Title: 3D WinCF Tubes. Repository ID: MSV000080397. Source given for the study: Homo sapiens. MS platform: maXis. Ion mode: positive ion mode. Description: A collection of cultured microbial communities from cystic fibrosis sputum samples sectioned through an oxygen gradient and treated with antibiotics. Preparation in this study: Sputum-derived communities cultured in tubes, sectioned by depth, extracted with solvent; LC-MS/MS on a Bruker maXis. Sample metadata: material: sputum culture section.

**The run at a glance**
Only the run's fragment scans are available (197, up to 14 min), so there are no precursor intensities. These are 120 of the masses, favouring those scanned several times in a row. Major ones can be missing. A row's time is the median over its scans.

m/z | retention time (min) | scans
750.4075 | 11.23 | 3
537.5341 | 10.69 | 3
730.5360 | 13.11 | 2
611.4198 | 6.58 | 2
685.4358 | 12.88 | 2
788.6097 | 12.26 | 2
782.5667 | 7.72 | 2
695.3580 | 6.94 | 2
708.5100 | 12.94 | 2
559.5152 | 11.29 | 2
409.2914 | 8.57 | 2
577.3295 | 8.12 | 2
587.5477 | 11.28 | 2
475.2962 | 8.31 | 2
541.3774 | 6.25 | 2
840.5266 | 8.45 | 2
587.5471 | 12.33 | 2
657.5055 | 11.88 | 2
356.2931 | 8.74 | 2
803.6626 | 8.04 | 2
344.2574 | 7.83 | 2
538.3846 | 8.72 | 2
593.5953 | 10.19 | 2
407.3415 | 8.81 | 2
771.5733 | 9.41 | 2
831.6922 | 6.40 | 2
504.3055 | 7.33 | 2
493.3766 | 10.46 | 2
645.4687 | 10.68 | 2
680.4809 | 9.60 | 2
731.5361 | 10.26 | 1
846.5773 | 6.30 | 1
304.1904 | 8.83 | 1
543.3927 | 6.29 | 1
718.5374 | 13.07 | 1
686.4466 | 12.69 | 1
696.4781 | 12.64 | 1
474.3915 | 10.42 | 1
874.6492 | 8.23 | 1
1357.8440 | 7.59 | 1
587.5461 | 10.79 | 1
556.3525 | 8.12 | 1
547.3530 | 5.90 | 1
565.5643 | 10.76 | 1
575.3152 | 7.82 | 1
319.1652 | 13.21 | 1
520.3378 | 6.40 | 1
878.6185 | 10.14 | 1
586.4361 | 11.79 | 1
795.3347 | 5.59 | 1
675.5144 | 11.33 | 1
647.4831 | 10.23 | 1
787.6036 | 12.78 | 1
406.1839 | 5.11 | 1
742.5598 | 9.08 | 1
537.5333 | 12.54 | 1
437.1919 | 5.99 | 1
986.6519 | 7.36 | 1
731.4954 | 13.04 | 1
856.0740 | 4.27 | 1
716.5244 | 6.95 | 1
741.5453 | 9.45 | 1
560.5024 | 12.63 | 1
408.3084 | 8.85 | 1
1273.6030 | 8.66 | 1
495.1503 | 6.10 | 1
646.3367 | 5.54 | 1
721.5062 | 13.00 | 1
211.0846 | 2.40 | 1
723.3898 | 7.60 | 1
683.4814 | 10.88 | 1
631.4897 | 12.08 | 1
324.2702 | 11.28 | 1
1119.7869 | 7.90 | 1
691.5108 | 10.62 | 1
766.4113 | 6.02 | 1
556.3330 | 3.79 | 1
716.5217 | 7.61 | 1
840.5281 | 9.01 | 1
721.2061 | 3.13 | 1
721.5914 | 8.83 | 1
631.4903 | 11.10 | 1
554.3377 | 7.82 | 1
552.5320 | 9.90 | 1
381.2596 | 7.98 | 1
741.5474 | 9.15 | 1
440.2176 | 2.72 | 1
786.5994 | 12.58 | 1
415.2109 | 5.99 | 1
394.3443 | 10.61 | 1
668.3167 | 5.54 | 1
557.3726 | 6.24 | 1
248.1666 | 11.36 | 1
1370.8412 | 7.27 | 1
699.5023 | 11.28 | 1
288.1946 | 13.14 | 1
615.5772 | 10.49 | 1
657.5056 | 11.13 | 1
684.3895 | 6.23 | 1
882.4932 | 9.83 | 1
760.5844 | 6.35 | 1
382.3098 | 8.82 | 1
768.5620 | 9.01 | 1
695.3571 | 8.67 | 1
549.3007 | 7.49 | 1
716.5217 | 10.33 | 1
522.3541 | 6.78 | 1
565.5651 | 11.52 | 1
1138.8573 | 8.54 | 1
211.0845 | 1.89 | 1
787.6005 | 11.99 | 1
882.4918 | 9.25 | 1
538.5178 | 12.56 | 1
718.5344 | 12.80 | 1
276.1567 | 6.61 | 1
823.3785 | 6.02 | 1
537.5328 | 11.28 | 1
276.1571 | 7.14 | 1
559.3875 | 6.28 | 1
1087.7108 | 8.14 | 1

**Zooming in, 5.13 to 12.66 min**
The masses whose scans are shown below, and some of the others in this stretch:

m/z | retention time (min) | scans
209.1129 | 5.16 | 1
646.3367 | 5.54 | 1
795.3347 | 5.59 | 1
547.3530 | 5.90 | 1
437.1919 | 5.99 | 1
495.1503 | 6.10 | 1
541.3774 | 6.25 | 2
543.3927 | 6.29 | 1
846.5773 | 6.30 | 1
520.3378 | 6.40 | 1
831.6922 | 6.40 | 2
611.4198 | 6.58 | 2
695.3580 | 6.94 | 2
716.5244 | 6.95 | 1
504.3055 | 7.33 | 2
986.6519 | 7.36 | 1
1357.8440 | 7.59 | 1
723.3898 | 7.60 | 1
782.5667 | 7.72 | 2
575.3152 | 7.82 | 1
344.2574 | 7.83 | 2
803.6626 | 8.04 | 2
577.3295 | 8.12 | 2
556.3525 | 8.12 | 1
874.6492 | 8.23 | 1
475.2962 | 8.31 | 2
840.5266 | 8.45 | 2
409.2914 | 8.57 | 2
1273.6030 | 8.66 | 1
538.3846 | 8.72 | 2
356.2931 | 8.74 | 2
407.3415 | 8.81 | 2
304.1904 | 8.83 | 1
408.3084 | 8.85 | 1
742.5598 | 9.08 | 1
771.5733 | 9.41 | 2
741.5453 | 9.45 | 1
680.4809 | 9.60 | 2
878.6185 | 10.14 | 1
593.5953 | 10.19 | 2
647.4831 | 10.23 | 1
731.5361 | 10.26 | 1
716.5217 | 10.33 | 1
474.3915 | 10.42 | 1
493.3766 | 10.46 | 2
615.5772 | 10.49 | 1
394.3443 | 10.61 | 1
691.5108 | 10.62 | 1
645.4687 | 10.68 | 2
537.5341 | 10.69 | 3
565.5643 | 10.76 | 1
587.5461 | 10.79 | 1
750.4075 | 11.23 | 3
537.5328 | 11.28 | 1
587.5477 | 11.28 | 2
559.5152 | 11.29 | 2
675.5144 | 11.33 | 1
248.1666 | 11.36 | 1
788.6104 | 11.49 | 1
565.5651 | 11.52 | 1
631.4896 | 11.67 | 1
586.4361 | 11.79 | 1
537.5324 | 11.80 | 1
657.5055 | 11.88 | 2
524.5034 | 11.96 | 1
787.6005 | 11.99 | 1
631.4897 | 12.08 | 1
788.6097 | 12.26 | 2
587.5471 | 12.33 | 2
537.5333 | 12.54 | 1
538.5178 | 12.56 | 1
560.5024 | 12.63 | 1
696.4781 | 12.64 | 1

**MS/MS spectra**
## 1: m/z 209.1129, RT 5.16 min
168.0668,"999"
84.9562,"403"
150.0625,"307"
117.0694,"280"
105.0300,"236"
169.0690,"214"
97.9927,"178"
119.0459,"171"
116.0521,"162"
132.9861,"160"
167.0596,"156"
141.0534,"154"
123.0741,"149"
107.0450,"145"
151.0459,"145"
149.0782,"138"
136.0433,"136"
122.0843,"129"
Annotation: No confident match or formula.

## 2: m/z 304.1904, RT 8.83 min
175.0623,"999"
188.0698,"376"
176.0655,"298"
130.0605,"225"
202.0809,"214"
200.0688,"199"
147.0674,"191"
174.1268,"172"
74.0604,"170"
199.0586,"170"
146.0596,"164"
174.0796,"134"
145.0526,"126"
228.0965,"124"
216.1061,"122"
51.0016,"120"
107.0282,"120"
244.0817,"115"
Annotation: Ion formula C18H26NO3+; adduct and structure open. Much of the strong signal is not assigned to this ion.

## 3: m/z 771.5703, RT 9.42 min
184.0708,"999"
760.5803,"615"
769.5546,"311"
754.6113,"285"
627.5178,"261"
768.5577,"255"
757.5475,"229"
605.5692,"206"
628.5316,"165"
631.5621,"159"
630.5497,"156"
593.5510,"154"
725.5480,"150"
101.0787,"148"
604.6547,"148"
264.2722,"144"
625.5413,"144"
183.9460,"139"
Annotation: Ion formula probably C43H81NO8P+. The selected precursor is its M+1 isotope peak.

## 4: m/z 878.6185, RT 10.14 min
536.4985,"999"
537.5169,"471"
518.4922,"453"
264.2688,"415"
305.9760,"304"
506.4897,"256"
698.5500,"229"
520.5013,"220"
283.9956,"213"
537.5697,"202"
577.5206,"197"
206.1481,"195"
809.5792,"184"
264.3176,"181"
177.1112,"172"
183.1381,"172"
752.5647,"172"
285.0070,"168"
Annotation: Neutral losses: C6H12O6 to 698.5500.

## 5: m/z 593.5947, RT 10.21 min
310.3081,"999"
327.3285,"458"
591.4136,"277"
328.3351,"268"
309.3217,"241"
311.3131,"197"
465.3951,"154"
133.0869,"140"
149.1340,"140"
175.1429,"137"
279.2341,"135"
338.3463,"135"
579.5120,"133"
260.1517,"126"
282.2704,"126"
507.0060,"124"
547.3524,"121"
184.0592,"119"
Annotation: Ion formula probably C38H77N2O2+.

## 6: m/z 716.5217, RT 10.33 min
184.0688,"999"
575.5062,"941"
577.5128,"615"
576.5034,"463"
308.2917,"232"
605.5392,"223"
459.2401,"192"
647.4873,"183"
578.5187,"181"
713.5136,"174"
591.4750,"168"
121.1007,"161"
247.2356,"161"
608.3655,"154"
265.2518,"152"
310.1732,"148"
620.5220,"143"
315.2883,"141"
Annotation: Ion formula C39H75NO8P+; adduct and structure open.

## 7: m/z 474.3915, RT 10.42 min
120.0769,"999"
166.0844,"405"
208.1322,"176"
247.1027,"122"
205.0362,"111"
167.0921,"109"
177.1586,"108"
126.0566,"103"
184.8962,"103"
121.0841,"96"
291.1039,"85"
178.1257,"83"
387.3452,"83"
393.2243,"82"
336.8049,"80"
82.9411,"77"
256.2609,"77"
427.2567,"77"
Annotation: C30H52NO3+; most likely C30H51NO3 as [M+H]+. No structure assigned.
Assigned peaks:
256.2609 = C16H34NO+
208.1322 = C12H18NO2+
166.0844 = C9H12NO2+

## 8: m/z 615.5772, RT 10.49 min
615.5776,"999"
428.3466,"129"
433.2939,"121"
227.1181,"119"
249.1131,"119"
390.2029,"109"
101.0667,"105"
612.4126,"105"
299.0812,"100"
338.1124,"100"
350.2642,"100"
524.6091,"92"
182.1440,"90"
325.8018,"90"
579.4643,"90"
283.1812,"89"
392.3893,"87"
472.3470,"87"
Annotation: Ion formula probably C38H76N2NaO2+. This ion alone may not settle the call.

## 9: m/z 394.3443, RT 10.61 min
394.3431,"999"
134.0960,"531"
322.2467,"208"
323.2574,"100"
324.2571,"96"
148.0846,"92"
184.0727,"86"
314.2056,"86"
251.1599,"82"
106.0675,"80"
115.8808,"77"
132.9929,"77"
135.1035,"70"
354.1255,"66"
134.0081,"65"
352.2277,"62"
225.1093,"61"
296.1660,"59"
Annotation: Ion formula probably C28H44N+.

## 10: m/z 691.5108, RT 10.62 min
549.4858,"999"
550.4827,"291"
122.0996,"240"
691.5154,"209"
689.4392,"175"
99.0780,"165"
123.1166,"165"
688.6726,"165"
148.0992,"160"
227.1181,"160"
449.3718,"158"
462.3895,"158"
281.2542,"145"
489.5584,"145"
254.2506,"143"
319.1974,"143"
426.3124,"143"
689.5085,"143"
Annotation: Ion formula probably C39H72NaO8+. The call may need more than this one scan. Much of the strong signal is not assigned to this ion.

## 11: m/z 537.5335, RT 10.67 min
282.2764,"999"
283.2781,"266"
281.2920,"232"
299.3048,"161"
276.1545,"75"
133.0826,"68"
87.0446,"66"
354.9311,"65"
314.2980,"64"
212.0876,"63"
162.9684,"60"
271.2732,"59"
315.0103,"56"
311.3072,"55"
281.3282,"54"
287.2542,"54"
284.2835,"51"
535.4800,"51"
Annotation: Ion formula probably C34H69N2O2+. This scan alone may not settle the call.
Assigned peaks:
311.3072 = C19H39N2O+
299.3048 = C18H39N2O+
282.2764 = C18H36NO+
281.2920 = C18H37N2+
271.2732 = C16H35N2O+
87.0446 = C4H7O2+
Structure candidates for C34H68N2O2 [M+H]+, most likely first:
N-[2-(hexadecanoylamino)ethyl]hexadecanamide, CCCCCCCCCCCCCCCC(=O)NCCNC(=O)CCCCCCCCCCCCCCC (0.24)
2-hexyl-N-[2-(2-hexyldecanoylamino)ethyl]decanamide, CCCCCCCCC(CCCCCC)C(=O)NCCNC(=O)C(CCCCCC)CCCCCCCC (0.04)
something else (0.72)

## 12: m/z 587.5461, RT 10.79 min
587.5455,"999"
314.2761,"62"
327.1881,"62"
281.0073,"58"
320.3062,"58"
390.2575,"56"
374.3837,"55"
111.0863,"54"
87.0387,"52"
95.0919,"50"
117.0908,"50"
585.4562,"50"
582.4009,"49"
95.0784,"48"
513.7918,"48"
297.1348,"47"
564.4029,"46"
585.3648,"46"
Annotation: Ion formula probably C36H72N2NaO2+. This ion alone may not settle the call.

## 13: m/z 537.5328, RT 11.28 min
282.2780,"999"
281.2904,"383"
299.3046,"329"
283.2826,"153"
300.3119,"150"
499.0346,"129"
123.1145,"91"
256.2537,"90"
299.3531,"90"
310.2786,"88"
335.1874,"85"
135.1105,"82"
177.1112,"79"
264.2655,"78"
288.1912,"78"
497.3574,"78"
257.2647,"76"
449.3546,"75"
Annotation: Ion formula probably C34H69N2O2+. This scan alone may not settle the call.
Assigned peaks:
299.3046 = C18H39N2O+
282.2780 = C18H36NO+
264.2655 = C18H34N+
Structure candidates for C34H68N2O2 [M+H]+, most likely first:
N-[2-(hexadecanoylamino)ethyl]hexadecanamide, CCCCCCCCCCCCCCCC(=O)NCCNC(=O)CCCCCCCCCCCCCCC (0.21)
2-hexyl-N-[2-(2-hexyldecanoylamino)ethyl]decanamide, CCCCCCCCC(CCCCCC)C(=O)NCCNC(=O)C(CCCCCC)CCCCCCCC (0.08)
something else (0.71)

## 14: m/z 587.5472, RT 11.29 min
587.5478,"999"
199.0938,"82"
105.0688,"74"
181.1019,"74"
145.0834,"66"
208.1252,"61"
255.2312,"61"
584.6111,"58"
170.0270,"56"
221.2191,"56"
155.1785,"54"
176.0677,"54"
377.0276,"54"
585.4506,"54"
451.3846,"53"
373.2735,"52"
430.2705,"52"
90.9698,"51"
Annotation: Ion formula probably C36H72N2NaO2+. This ion alone may not settle the call.

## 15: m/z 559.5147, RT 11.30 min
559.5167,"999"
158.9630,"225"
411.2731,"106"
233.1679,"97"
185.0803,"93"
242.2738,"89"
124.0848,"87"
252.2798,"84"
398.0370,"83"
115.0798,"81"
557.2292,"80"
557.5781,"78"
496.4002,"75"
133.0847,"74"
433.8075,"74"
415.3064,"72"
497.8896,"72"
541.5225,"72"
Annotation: Ion formula C34H68N2NaO2+; adduct and structure open. This ion alone may not settle the call.

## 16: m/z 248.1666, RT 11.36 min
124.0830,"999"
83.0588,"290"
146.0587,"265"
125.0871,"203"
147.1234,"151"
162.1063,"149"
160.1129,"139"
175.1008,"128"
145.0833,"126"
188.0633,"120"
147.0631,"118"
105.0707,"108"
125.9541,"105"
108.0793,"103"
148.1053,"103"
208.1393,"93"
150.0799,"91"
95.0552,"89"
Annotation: By mass alone: 105.0707 C8H9+.

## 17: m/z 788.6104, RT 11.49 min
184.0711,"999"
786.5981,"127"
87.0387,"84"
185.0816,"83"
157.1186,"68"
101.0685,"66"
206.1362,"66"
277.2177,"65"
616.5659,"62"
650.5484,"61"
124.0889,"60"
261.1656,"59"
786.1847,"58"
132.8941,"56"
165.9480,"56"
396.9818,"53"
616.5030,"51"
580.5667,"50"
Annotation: Tentatively the lipid PC 36:1 (C44H86NO8P, [M+H]+).
Assigned peaks:
616.5659 = C40H74NO3+
616.5030 = C35H71NO5P+
580.5667 = C37H74NO3+
277.2177 = C18H29O2+
206.1362 = C9H20NO4+
185.0816 = C9H13O4+

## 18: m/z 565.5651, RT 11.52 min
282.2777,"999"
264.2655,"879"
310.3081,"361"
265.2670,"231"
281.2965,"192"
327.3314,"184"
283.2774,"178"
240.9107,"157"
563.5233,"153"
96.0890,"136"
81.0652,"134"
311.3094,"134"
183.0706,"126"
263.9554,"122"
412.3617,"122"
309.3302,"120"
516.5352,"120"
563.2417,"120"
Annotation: Ion formula C36H73N2O2+; adduct and structure open. This scan alone may not settle the call.

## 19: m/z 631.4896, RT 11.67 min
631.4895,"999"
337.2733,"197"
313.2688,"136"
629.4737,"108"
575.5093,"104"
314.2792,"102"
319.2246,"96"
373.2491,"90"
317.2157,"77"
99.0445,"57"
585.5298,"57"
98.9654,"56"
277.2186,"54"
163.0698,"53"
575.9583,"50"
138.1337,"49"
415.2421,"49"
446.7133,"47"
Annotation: Ion formula probably C39H67O6+. This scan alone may not settle the call.

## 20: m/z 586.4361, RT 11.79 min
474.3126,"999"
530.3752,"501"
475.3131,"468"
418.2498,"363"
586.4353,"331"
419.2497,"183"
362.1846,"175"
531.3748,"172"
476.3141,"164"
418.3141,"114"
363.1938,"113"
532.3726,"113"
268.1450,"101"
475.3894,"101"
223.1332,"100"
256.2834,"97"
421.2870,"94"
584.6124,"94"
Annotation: Ion formula probably C38H56N3O2+. This scan alone may not settle the call.
Assigned peaks:
586.4353 = precursor
530.3752 = C34H48N3O2+ (C4H8 lost)
475.3894 = C34H51O+
474.3126 = C30H40N3O2+
421.2870 = C27H37N2O2+
418.2498 = C26H32N3O2+
362.1846 = C22H24N3O2+

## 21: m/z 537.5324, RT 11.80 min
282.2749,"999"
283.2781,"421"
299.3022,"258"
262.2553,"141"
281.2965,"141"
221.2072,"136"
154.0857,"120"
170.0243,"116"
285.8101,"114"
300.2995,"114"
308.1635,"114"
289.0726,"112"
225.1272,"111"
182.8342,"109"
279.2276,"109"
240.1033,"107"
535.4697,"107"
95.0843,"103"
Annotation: Ion formula probably C34H69N2O2+. This scan alone may not settle the call. Much of the strong signal is not assigned to this ion.

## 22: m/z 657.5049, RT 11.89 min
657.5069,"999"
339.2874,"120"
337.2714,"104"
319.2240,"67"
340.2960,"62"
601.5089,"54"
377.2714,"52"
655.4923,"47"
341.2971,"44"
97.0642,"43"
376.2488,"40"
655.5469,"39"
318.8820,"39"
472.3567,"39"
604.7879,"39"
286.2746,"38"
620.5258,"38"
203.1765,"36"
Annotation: Ion formula probably C39H70NaO6+. This ion alone may not settle the call.

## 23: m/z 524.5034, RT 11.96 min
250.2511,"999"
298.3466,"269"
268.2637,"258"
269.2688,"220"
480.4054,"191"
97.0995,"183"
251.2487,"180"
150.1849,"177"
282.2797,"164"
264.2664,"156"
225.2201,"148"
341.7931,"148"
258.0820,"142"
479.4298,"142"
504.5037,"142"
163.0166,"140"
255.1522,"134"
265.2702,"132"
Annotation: Tentatively the lipid Cer 33:1;O2 (C33H65NO3, [M+H]+).

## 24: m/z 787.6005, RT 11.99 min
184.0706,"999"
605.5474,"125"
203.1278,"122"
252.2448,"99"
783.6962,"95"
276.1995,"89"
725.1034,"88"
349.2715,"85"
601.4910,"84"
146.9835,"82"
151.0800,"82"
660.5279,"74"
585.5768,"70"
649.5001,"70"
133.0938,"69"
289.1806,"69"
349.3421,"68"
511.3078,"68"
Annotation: Ion formula probably C43H84N2O8P+. This scan alone may not settle the call.

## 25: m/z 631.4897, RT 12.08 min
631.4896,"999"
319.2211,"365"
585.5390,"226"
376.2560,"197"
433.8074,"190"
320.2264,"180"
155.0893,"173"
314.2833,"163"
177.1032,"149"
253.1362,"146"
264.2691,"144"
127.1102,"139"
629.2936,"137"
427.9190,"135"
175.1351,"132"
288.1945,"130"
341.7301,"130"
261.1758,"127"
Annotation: Ion formula probably C37H68NaO6+. This ion alone may not settle the call.

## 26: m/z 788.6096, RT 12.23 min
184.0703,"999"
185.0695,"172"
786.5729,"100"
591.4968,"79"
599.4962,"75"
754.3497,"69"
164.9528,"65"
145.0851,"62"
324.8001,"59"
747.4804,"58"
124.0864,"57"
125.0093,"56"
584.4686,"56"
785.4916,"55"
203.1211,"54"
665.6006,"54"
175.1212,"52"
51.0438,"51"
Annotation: Ion formula C44H87NO8P+; adduct and structure open. This scan alone may not settle the call.

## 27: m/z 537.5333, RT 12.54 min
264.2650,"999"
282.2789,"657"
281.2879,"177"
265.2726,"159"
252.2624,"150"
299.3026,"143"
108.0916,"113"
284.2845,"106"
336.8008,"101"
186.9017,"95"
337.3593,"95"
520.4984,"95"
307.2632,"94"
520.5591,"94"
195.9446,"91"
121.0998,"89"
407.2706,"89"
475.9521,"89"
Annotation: Ion formula C34H69N2O2+; adduct and structure open. This ion alone may not settle the call. Much of the strong signal is not assigned to this ion.

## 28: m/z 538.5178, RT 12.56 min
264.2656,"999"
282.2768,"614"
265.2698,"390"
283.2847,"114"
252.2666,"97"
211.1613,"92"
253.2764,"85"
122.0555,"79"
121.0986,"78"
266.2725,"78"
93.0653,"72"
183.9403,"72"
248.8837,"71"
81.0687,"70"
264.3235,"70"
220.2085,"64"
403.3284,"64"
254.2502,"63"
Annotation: Lipid: Cer 18:1;O2/16:0 (C34H67NO3, [M+H]+).
Assigned peaks:
282.2768 = C18H36NO+
264.2656 = C18H34N+
252.2666 = C17H34N+
81.0687 = C6H9+

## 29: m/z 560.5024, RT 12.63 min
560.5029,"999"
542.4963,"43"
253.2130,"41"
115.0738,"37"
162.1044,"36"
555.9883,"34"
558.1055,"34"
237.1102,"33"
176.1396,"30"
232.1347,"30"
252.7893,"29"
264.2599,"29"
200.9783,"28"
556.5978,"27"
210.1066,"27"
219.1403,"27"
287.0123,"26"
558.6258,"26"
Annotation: Appears at about the same time as scan 28, and together they fit one molecule, C34H67NO3, as [M+H]+ there and [M+Na]+ here. So this ion is probably C34H67NNaO3+.

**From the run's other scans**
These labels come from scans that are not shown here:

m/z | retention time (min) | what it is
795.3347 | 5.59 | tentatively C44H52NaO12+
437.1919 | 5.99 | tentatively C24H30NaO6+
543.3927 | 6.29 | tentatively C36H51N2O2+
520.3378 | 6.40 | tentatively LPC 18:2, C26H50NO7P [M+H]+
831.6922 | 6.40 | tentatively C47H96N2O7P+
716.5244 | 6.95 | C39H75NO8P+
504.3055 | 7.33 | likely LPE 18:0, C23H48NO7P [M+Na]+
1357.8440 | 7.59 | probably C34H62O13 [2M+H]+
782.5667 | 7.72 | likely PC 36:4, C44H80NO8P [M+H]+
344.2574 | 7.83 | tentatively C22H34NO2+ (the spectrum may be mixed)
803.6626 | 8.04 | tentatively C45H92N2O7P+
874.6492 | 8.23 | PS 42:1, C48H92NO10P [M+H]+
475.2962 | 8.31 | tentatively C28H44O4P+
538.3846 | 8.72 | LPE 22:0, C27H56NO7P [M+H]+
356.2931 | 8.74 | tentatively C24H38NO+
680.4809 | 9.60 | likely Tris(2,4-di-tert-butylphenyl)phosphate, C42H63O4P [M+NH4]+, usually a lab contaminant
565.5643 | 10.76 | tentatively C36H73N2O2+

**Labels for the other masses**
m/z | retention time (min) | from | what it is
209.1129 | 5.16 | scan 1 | not assigned
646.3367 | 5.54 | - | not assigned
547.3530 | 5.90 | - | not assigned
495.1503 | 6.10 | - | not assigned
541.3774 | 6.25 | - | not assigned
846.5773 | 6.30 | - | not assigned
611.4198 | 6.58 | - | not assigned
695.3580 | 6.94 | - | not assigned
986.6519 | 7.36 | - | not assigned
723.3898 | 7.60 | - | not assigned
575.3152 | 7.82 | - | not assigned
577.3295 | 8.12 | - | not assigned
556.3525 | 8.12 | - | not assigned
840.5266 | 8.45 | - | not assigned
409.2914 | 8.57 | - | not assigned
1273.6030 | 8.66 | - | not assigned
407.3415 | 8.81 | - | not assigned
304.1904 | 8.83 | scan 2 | probably C18H26NO3+ (the spectrum may be mixed)
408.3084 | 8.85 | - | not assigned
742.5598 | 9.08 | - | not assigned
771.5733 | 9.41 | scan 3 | perhaps an isotope peak of C43H81NO8P+
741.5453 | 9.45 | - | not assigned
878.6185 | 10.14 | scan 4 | not assigned
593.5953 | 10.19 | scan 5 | tentatively C38H77N2O2+
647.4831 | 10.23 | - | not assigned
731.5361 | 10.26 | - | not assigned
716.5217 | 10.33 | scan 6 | probably C39H75NO8P+
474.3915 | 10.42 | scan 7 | probably C30H51NO3 [M+H]+
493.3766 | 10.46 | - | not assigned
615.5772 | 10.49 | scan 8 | tentatively C38H76N2NaO2+
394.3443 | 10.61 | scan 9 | tentatively C28H44N+
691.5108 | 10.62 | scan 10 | tentatively C39H72NaO8+ (the spectrum may be mixed)
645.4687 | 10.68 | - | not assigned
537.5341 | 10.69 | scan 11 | tentatively C34H69N2O2+
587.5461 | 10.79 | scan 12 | tentatively C36H72N2NaO2+
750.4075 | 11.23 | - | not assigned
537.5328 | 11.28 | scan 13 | tentatively C34H69N2O2+
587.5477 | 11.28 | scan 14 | tentatively C36H72N2NaO2+
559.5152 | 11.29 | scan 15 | probably C34H68N2NaO2+
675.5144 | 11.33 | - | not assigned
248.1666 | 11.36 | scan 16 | not assigned
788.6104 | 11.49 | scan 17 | tentatively PC 36:1, C44H86NO8P [M+H]+
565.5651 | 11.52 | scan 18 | probably C36H73N2O2+
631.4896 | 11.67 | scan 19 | tentatively C39H67O6+
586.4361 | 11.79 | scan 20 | tentatively C38H56N3O2+
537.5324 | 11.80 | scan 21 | tentatively C34H69N2O2+ (the spectrum may be mixed)
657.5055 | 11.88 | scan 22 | tentatively C39H70NaO6+
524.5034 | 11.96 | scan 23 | tentatively Cer 33:1;O2, C33H65NO3 [M+H]+
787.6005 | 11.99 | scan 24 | tentatively C43H84N2O8P+
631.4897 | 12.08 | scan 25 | tentatively C37H68NaO6+
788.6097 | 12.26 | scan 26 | probably C44H87NO8P+
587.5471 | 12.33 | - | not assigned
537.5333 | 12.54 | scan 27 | probably C34H69N2O2+ (the spectrum may be mixed)
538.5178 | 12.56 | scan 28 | Cer 18:1;O2/16:0, C34H67NO3 [M+H]+
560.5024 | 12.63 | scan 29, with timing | probably [M+Na]+ of the molecule that gives 538.5178 (Cer 18:1;O2/16:0)
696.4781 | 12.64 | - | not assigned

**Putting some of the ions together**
- At 12.56 min, 2 masses probably come from one molecule, Cer 18:1;O2/16:0 (C34H67NO3): 538.5178 [M+H]+ and 560.5024 [M+Na]+.